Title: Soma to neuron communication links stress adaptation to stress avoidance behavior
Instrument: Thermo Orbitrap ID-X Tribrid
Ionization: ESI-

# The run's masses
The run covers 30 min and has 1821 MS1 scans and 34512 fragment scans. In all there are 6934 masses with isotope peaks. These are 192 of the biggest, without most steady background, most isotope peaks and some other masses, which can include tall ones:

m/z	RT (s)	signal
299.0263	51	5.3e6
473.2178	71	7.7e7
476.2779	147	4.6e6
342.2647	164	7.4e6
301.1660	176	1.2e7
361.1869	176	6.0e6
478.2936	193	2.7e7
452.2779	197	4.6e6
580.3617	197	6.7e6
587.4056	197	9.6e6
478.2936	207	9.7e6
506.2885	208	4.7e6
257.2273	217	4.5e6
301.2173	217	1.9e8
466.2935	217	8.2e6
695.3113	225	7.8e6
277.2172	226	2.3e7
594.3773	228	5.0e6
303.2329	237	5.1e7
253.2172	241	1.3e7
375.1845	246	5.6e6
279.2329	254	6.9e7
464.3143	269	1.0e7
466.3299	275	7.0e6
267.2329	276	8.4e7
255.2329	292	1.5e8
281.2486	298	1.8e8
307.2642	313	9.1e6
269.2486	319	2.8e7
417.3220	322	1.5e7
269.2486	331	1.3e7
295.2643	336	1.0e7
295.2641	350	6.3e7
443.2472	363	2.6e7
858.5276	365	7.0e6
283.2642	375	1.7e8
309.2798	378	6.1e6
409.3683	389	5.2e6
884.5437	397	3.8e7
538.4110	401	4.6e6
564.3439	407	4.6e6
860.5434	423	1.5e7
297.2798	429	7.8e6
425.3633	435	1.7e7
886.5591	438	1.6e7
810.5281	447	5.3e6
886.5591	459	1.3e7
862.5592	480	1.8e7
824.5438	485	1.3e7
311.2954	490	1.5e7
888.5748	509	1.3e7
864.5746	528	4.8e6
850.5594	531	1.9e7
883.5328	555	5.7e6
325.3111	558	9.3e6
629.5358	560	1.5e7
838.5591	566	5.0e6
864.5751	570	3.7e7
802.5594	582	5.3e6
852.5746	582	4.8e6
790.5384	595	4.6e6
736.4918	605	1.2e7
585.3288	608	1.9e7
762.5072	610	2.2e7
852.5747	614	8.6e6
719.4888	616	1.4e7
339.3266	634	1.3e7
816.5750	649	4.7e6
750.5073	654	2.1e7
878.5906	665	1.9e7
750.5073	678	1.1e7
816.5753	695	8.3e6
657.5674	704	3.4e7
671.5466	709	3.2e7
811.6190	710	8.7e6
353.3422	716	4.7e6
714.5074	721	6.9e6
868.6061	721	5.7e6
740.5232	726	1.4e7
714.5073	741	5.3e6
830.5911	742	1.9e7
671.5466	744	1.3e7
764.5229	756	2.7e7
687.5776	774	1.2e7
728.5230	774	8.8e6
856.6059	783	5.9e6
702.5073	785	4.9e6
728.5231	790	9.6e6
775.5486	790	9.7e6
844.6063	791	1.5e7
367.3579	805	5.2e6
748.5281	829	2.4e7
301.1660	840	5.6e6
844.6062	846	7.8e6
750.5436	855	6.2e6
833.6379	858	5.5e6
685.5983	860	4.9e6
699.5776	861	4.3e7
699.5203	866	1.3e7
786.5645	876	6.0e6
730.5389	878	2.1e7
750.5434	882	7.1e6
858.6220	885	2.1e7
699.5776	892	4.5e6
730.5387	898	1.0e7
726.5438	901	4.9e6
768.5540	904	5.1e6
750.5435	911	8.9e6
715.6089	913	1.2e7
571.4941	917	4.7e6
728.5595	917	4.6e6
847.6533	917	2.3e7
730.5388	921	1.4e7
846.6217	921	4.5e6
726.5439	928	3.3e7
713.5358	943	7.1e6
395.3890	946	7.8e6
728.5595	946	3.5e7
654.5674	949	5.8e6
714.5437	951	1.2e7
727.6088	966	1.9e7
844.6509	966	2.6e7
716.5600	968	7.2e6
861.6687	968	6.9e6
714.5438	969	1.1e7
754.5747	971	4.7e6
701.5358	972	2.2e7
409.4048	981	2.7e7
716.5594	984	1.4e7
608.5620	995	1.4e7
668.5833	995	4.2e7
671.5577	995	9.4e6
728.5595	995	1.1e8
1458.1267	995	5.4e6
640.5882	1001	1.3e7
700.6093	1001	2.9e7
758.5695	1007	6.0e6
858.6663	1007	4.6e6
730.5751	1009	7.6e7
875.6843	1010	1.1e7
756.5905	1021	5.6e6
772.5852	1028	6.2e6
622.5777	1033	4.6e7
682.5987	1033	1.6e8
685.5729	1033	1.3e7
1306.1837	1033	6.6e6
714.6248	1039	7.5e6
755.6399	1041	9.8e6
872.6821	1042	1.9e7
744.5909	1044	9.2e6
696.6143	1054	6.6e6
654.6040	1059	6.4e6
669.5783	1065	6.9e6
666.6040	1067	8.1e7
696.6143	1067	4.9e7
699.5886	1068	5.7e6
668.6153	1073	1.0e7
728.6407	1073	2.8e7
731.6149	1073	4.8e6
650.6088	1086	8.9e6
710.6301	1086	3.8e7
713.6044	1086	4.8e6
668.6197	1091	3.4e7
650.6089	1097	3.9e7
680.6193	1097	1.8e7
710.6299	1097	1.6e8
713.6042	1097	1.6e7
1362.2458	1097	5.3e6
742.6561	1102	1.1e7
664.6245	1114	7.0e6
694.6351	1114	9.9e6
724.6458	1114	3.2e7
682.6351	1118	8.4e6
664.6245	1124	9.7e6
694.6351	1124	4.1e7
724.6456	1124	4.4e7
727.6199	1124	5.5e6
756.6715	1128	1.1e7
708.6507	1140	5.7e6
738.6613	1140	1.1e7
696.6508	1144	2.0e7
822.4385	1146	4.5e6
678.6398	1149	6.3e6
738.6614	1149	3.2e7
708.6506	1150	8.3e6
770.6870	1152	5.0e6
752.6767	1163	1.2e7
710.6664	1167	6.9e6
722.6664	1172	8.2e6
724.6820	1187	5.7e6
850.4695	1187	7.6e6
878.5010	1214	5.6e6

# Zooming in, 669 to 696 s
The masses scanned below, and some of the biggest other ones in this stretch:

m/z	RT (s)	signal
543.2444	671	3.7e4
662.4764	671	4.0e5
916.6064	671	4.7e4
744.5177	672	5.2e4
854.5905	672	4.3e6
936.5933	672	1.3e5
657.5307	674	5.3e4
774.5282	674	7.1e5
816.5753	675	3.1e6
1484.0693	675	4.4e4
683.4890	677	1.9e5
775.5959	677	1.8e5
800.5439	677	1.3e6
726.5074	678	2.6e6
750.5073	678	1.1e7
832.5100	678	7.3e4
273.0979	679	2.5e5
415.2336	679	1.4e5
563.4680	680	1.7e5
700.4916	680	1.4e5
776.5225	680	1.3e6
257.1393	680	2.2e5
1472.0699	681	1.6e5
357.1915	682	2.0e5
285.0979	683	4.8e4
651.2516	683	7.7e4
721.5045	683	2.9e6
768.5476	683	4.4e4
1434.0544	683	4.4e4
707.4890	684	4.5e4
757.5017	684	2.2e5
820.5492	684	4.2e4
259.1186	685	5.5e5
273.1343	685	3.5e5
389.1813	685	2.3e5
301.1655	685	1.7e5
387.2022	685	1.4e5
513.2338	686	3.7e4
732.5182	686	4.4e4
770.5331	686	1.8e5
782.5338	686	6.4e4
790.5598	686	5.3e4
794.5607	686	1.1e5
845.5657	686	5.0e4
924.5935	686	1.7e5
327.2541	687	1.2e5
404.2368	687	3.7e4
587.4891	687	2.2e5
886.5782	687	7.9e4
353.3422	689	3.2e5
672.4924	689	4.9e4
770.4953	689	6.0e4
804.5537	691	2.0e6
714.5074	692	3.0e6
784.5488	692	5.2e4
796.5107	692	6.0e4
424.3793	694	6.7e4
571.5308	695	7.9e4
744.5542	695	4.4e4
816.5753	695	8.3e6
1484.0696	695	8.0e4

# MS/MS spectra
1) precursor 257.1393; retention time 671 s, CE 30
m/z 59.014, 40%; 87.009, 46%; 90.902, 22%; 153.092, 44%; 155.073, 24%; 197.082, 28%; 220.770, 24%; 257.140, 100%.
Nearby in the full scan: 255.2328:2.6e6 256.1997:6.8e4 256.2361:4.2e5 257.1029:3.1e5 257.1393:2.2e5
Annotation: Ion formula C13H21O5-; adduct and structure open.
Peak assignments:
257.140 C13H21O5- (precursor)
197.082 C10H13O4- (C3H8O lost)
153.092 C9H13O2-
87.009 C3H3O3-
59.014 C2H3O2-

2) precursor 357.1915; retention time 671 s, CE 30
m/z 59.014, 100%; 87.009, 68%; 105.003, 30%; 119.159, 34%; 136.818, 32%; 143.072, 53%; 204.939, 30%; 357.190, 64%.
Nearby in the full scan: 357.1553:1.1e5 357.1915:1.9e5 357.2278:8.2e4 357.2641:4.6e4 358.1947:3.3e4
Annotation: Ion formula C18H29O7-; adduct and structure open.
Peak assignments:
357.190 C18H29O7- (precursor)
143.072 C7H11O3-
87.009 C3H3O3-
59.014 C2H3O2-

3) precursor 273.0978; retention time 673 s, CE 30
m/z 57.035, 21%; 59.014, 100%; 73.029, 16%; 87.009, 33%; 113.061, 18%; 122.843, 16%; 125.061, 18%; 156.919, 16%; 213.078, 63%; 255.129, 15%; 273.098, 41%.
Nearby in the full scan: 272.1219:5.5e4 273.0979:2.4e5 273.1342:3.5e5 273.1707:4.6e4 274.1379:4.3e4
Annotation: Ion formula C12H17O7-; adduct and structure open.
Peak assignments:
273.098 C12H17O7- (precursor)
213.078 C10H13O5- (C2H4O2 lost)
125.061 C7H9O2-
113.061 C6H9O2-
87.009 C3H3O3-
73.029 C3H5O2-
59.014 C2H3O2-
57.035 C3H5O-

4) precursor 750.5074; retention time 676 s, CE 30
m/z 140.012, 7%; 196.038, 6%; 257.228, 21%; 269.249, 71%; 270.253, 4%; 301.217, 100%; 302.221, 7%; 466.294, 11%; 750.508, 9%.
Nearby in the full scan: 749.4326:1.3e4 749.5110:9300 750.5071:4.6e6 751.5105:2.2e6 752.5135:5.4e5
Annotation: Level 3: PE 17:0_20:5 | C42H74NO8P | [M-H]-. Double-bond positions are not determined.
Peak assignments:
750.508 C42H73NO8P- (precursor)
466.294 C22H45NO7P-
301.217 C20H29O2-
269.249 C17H33O2-
257.228 C19H29-
196.038 C5H11NO5P-
140.012 C2H7NO4P-

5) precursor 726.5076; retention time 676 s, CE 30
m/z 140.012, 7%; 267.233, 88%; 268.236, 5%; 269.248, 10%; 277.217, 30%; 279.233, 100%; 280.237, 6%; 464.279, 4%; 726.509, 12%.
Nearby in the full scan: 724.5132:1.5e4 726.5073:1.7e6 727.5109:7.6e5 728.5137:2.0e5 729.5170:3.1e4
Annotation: phosphatidylethanolamine; PE 17:1_18:2; C40H74NO8P; [M-H]-. Chain lengths come from the fragments; sn-positions and double-bond positions are open.
Peak assignments:
726.509 C40H73NO8P- (precursor)
464.279 C22H43NO7P-
279.233 C18H31O2-
277.217 C18H29O2-
269.248 C17H33O2-
267.233 C17H31O2-
140.012 C2H7NO4P-

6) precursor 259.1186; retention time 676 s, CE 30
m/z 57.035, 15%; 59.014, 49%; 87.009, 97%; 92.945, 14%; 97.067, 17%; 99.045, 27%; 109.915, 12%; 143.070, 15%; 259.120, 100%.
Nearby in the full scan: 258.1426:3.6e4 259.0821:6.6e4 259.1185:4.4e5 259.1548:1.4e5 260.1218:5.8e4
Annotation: Ion formula C12H19O6-; adduct and structure open.
Peak assignments:
259.120 C12H19O6- (precursor)
99.045 C5H7O2-
87.009 C3H3O3-
59.014 C2H3O2-
57.035 C3H5O-

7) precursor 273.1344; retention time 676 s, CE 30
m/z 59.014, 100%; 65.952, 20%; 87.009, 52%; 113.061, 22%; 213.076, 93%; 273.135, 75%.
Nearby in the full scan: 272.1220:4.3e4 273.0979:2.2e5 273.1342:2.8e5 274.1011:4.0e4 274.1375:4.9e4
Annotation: Ion formula C13H21O6-; adduct and structure open.
Peak assignments:
273.135 C13H21O6- (precursor)
213.076 C10H13O5- (C3H8O lost)
113.061 C6H9O2-
87.009 C3H3O3-
59.014 C2H3O2-

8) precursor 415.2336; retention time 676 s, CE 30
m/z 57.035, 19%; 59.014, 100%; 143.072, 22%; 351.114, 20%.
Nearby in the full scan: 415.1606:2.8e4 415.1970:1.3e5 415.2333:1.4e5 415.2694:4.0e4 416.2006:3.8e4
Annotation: Ion formula C21H35O8-; adduct and structure open.
Peak assignments:
143.072 C7H11O3-
59.014 C2H3O2-
57.035 C3H5O-

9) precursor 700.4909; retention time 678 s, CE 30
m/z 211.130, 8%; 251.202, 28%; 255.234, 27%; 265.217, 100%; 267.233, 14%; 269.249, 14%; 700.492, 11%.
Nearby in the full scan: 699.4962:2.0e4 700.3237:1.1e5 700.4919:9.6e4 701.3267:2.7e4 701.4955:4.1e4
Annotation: Ion formula probably C38H71NO8P-.
Peak assignments:
700.492 C38H71NO8P- (precursor)
269.249 C17H33O2-
267.233 C17H31O2-
265.217 C17H29O2-
251.202 C16H27O2-

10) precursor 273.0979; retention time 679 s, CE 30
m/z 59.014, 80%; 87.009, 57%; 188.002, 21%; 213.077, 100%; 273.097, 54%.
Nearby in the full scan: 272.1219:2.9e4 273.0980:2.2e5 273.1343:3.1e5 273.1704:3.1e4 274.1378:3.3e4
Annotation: Ion formula C12H17O7-; adduct and structure open.
Peak assignments:
273.097 C12H17O7- (precursor)
213.077 C10H13O5- (C2H4O2 lost)
87.009 C3H3O3-
59.014 C2H3O2-

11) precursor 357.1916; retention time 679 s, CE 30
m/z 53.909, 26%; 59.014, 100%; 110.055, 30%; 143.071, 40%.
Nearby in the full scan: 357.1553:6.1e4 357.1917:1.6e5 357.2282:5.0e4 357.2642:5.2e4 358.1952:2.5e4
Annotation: Ion formula C18H29O7-; adduct and structure open.
Peak assignments:
143.071 C7H11O3-
59.014 C2H3O2-

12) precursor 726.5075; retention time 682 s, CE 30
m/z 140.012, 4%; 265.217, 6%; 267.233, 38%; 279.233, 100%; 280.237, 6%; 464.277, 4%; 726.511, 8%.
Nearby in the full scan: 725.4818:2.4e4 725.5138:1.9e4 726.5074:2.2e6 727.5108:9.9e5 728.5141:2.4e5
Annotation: The fragments point to phosphatidylethanolamine: PE 17:1_18:2, C40H74NO8P, [M-H]-. Chain lengths come from the fragments; sn-positions and double-bond positions are open.
Peak assignments:
726.511 C40H73NO8P- (precursor)
464.277 C22H43NO7P-
279.233 C18H31O2-
267.233 C17H31O2-
265.217 C17H29O2-
140.012 C2H7NO4P-

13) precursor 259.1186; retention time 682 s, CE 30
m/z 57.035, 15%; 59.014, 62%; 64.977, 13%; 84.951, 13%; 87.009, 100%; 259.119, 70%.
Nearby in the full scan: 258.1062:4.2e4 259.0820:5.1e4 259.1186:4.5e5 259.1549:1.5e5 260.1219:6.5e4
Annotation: Ion formula C12H19O6-; adduct and structure open.
Peak assignments:
259.119 C12H19O6- (precursor)
87.009 C3H3O3-
59.014 C2H3O2-
57.035 C3H5O-

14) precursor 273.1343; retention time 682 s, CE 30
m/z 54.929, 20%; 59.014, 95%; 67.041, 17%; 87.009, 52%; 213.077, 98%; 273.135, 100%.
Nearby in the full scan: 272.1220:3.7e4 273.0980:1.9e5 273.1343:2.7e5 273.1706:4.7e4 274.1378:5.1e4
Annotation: Ion formula C13H21O6-; adduct and structure open.
Peak assignments:
273.135 C13H21O6- (precursor)
213.077 C10H13O5- (C3H8O lost)
87.009 C3H3O3-
59.014 C2H3O2-

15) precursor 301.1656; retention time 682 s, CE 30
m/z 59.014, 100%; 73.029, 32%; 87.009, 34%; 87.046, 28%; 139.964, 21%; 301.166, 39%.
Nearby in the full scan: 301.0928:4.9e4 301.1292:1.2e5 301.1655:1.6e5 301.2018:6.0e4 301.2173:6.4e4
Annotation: Ion formula C15H25O6-; adduct and structure open.
Peak assignments:
301.166 C15H25O6- (precursor)
87.046 C4H7O2-
87.009 C3H3O3-
73.029 C3H5O2-
59.014 C2H3O2-

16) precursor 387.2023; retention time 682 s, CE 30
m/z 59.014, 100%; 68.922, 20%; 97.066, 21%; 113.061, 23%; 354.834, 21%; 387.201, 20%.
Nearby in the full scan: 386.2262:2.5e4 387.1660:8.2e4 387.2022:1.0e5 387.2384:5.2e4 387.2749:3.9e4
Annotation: Ion formula C19H31O8-; adduct and structure open.
Peak assignments:
387.201 C19H31O8- (precursor)
113.061 C6H9O2-
97.066 C6H9O-
59.014 C2H3O2-

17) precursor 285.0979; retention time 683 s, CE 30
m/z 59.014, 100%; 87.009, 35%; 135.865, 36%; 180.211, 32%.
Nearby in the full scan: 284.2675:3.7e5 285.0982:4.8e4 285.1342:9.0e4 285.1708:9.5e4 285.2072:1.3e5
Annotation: C13H17O7-; most likely C13H18O7 as [M-H]-. No structure assigned. The spectrum may be mixed.
Peak assignments:
87.009 C3H3O3-
59.014 C2H3O2-

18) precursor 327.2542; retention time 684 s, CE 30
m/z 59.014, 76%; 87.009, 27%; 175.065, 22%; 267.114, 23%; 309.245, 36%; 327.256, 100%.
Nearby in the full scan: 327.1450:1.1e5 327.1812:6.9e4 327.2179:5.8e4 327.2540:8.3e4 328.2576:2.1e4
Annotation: Ion formula C19H35O4-; adduct and structure open.
Peak assignments:
327.256 C19H35O4- (precursor)
87.009 C3H3O3-
59.014 C2H3O2-

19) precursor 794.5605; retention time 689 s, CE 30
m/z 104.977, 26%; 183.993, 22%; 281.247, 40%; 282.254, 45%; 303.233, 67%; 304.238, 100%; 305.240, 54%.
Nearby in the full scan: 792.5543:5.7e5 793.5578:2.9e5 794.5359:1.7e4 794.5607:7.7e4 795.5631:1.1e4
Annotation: Ion formula probably C45H79NO8P-. What was isolated is the M+2 isotope of that ion.

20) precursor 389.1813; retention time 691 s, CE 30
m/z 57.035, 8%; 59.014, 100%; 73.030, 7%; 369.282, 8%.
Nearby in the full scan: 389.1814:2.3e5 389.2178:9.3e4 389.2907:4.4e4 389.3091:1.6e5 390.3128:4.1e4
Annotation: Ion formula C18H29O9-; adduct and structure open.
Peak assignments:
73.030 C3H5O2-
59.014 C2H3O2-
57.035 C3H5O-

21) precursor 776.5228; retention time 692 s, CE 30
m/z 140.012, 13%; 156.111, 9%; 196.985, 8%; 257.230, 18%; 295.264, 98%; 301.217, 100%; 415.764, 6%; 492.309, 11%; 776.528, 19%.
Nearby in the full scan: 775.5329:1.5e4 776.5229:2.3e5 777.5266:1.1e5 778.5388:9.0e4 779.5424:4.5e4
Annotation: Lipid: PE 19:1_20:5 (C44H76NO8P, [M-H]-).
Peak assignments:
776.528 C44H75NO8P- (precursor)
492.309 C24H47NO7P-
301.217 C20H29O2-
295.264 C19H35O2-
196.985 C4H6O7P-
140.012 C2H7NO4P-

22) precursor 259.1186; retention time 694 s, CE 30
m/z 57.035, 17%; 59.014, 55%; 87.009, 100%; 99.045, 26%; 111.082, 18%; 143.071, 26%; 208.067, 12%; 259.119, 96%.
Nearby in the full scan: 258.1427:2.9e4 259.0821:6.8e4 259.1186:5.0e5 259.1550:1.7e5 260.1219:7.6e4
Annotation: Ion formula C12H19O6-; adduct and structure open.
Peak assignments:
259.119 C12H19O6- (precursor)
143.071 C7H11O3-
111.082 C7H11O-
99.045 C5H7O2-
87.009 C3H3O3-
59.014 C2H3O2-
57.035 C3H5O-

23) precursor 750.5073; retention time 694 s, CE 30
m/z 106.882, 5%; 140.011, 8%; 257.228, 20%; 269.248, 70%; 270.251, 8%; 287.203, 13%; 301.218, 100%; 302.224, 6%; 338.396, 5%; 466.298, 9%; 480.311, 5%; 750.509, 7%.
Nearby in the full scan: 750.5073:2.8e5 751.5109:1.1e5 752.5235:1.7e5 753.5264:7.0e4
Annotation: Lipid: PE 17:0_20:5 (C42H74NO8P, [M-H]-). Double-bond positions are not determined.
Peak assignments:
750.509 C42H73NO8P- (precursor)
301.218 C20H29O2-
287.203 C19H27O2-
269.248 C17H33O2-
257.228 C19H29-
140.011 C2H7NO4P-

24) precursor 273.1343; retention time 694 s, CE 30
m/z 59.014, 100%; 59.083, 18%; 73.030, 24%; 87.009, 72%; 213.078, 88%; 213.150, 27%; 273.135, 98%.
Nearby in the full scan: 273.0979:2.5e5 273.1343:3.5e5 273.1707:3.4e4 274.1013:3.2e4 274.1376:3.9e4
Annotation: Ion formula C13H21O6-; adduct and structure open.
Peak assignments:
273.135 C13H21O6- (precursor)
213.078 C10H13O5- (C3H8O lost)
87.009 C3H3O3-
73.030 C3H5O2-
59.014 C2H3O2-

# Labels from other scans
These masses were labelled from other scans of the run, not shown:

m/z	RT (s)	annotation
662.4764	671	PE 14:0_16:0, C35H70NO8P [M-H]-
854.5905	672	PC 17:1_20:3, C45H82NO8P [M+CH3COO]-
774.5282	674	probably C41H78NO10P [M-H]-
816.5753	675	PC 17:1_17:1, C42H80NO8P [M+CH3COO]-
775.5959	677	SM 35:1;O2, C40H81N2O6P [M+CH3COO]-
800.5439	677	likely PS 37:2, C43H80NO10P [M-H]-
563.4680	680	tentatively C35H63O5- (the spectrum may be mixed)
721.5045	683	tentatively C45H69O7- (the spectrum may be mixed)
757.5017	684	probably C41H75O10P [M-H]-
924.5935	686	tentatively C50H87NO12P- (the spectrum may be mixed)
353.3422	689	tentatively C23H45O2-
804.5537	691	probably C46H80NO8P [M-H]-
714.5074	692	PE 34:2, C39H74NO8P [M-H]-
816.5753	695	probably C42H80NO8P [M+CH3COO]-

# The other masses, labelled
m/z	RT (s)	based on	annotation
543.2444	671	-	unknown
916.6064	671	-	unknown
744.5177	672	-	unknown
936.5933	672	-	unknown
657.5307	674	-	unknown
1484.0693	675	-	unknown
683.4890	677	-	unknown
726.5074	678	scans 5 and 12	PE 17:1_18:2, C40H74NO8P [M-H]-
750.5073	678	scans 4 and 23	PE 17:0_20:5, C42H74NO8P [M-H]-
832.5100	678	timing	probably [M-H+CH3COONa]- of the molecule that gives 750.5073 (PE 17:0_20:5)
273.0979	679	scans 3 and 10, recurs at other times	C12H17O7- (perhaps background, or a peak's tail)
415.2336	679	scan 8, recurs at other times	C21H35O8- (perhaps background, or a peak's tail)
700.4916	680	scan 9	tentatively C38H71NO8P-
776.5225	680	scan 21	PE 19:1_20:5, C44H76NO8P [M-H]-
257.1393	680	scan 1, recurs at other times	C13H21O5- (perhaps background, or a peak's tail)
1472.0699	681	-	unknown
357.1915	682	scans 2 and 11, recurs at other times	C18H29O7- (perhaps background, or a peak's tail)
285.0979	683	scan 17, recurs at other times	probably C13H18O7 [M-H]- (the spectrum may be mixed) (perhaps background, or a peak's tail)
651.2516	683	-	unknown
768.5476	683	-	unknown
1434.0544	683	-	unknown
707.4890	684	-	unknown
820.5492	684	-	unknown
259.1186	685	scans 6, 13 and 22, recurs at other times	C12H19O6- (perhaps background, or a peak's tail)
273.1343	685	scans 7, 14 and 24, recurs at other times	C13H21O6- (perhaps background, or a peak's tail)
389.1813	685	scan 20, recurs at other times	C18H29O9- (perhaps background, or a peak's tail)
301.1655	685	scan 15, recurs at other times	C15H25O6- (perhaps background, or a peak's tail)
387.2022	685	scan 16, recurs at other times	C19H31O8- (perhaps background, or a peak's tail)
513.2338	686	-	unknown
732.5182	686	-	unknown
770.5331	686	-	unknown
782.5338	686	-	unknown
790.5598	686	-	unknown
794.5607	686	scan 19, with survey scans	probably an isotope peak of 792.5541
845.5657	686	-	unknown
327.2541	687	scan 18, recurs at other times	C19H35O4- (perhaps background, or a peak's tail)
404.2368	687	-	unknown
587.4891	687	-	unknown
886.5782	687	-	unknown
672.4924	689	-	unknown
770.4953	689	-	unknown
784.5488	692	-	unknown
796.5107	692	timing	probably [M-H+CH3COONa]- of the molecule that gives 714.5074 (PE 34:2)
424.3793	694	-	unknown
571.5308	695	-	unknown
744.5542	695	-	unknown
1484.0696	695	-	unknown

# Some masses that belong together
- At 678 s, 2 masses probably come from one molecule, PE 17:0_20:5 (C42H74NO8P): 750.5073 [M-H]- and 832.5100 [M-H+CH3COONa]-.
- At 692 s, 2 masses probably come from one molecule, PE 34:2 (C39H74NO8P): 714.5074 [M-H]- and 796.5107 [M-H+CH3COONa]-.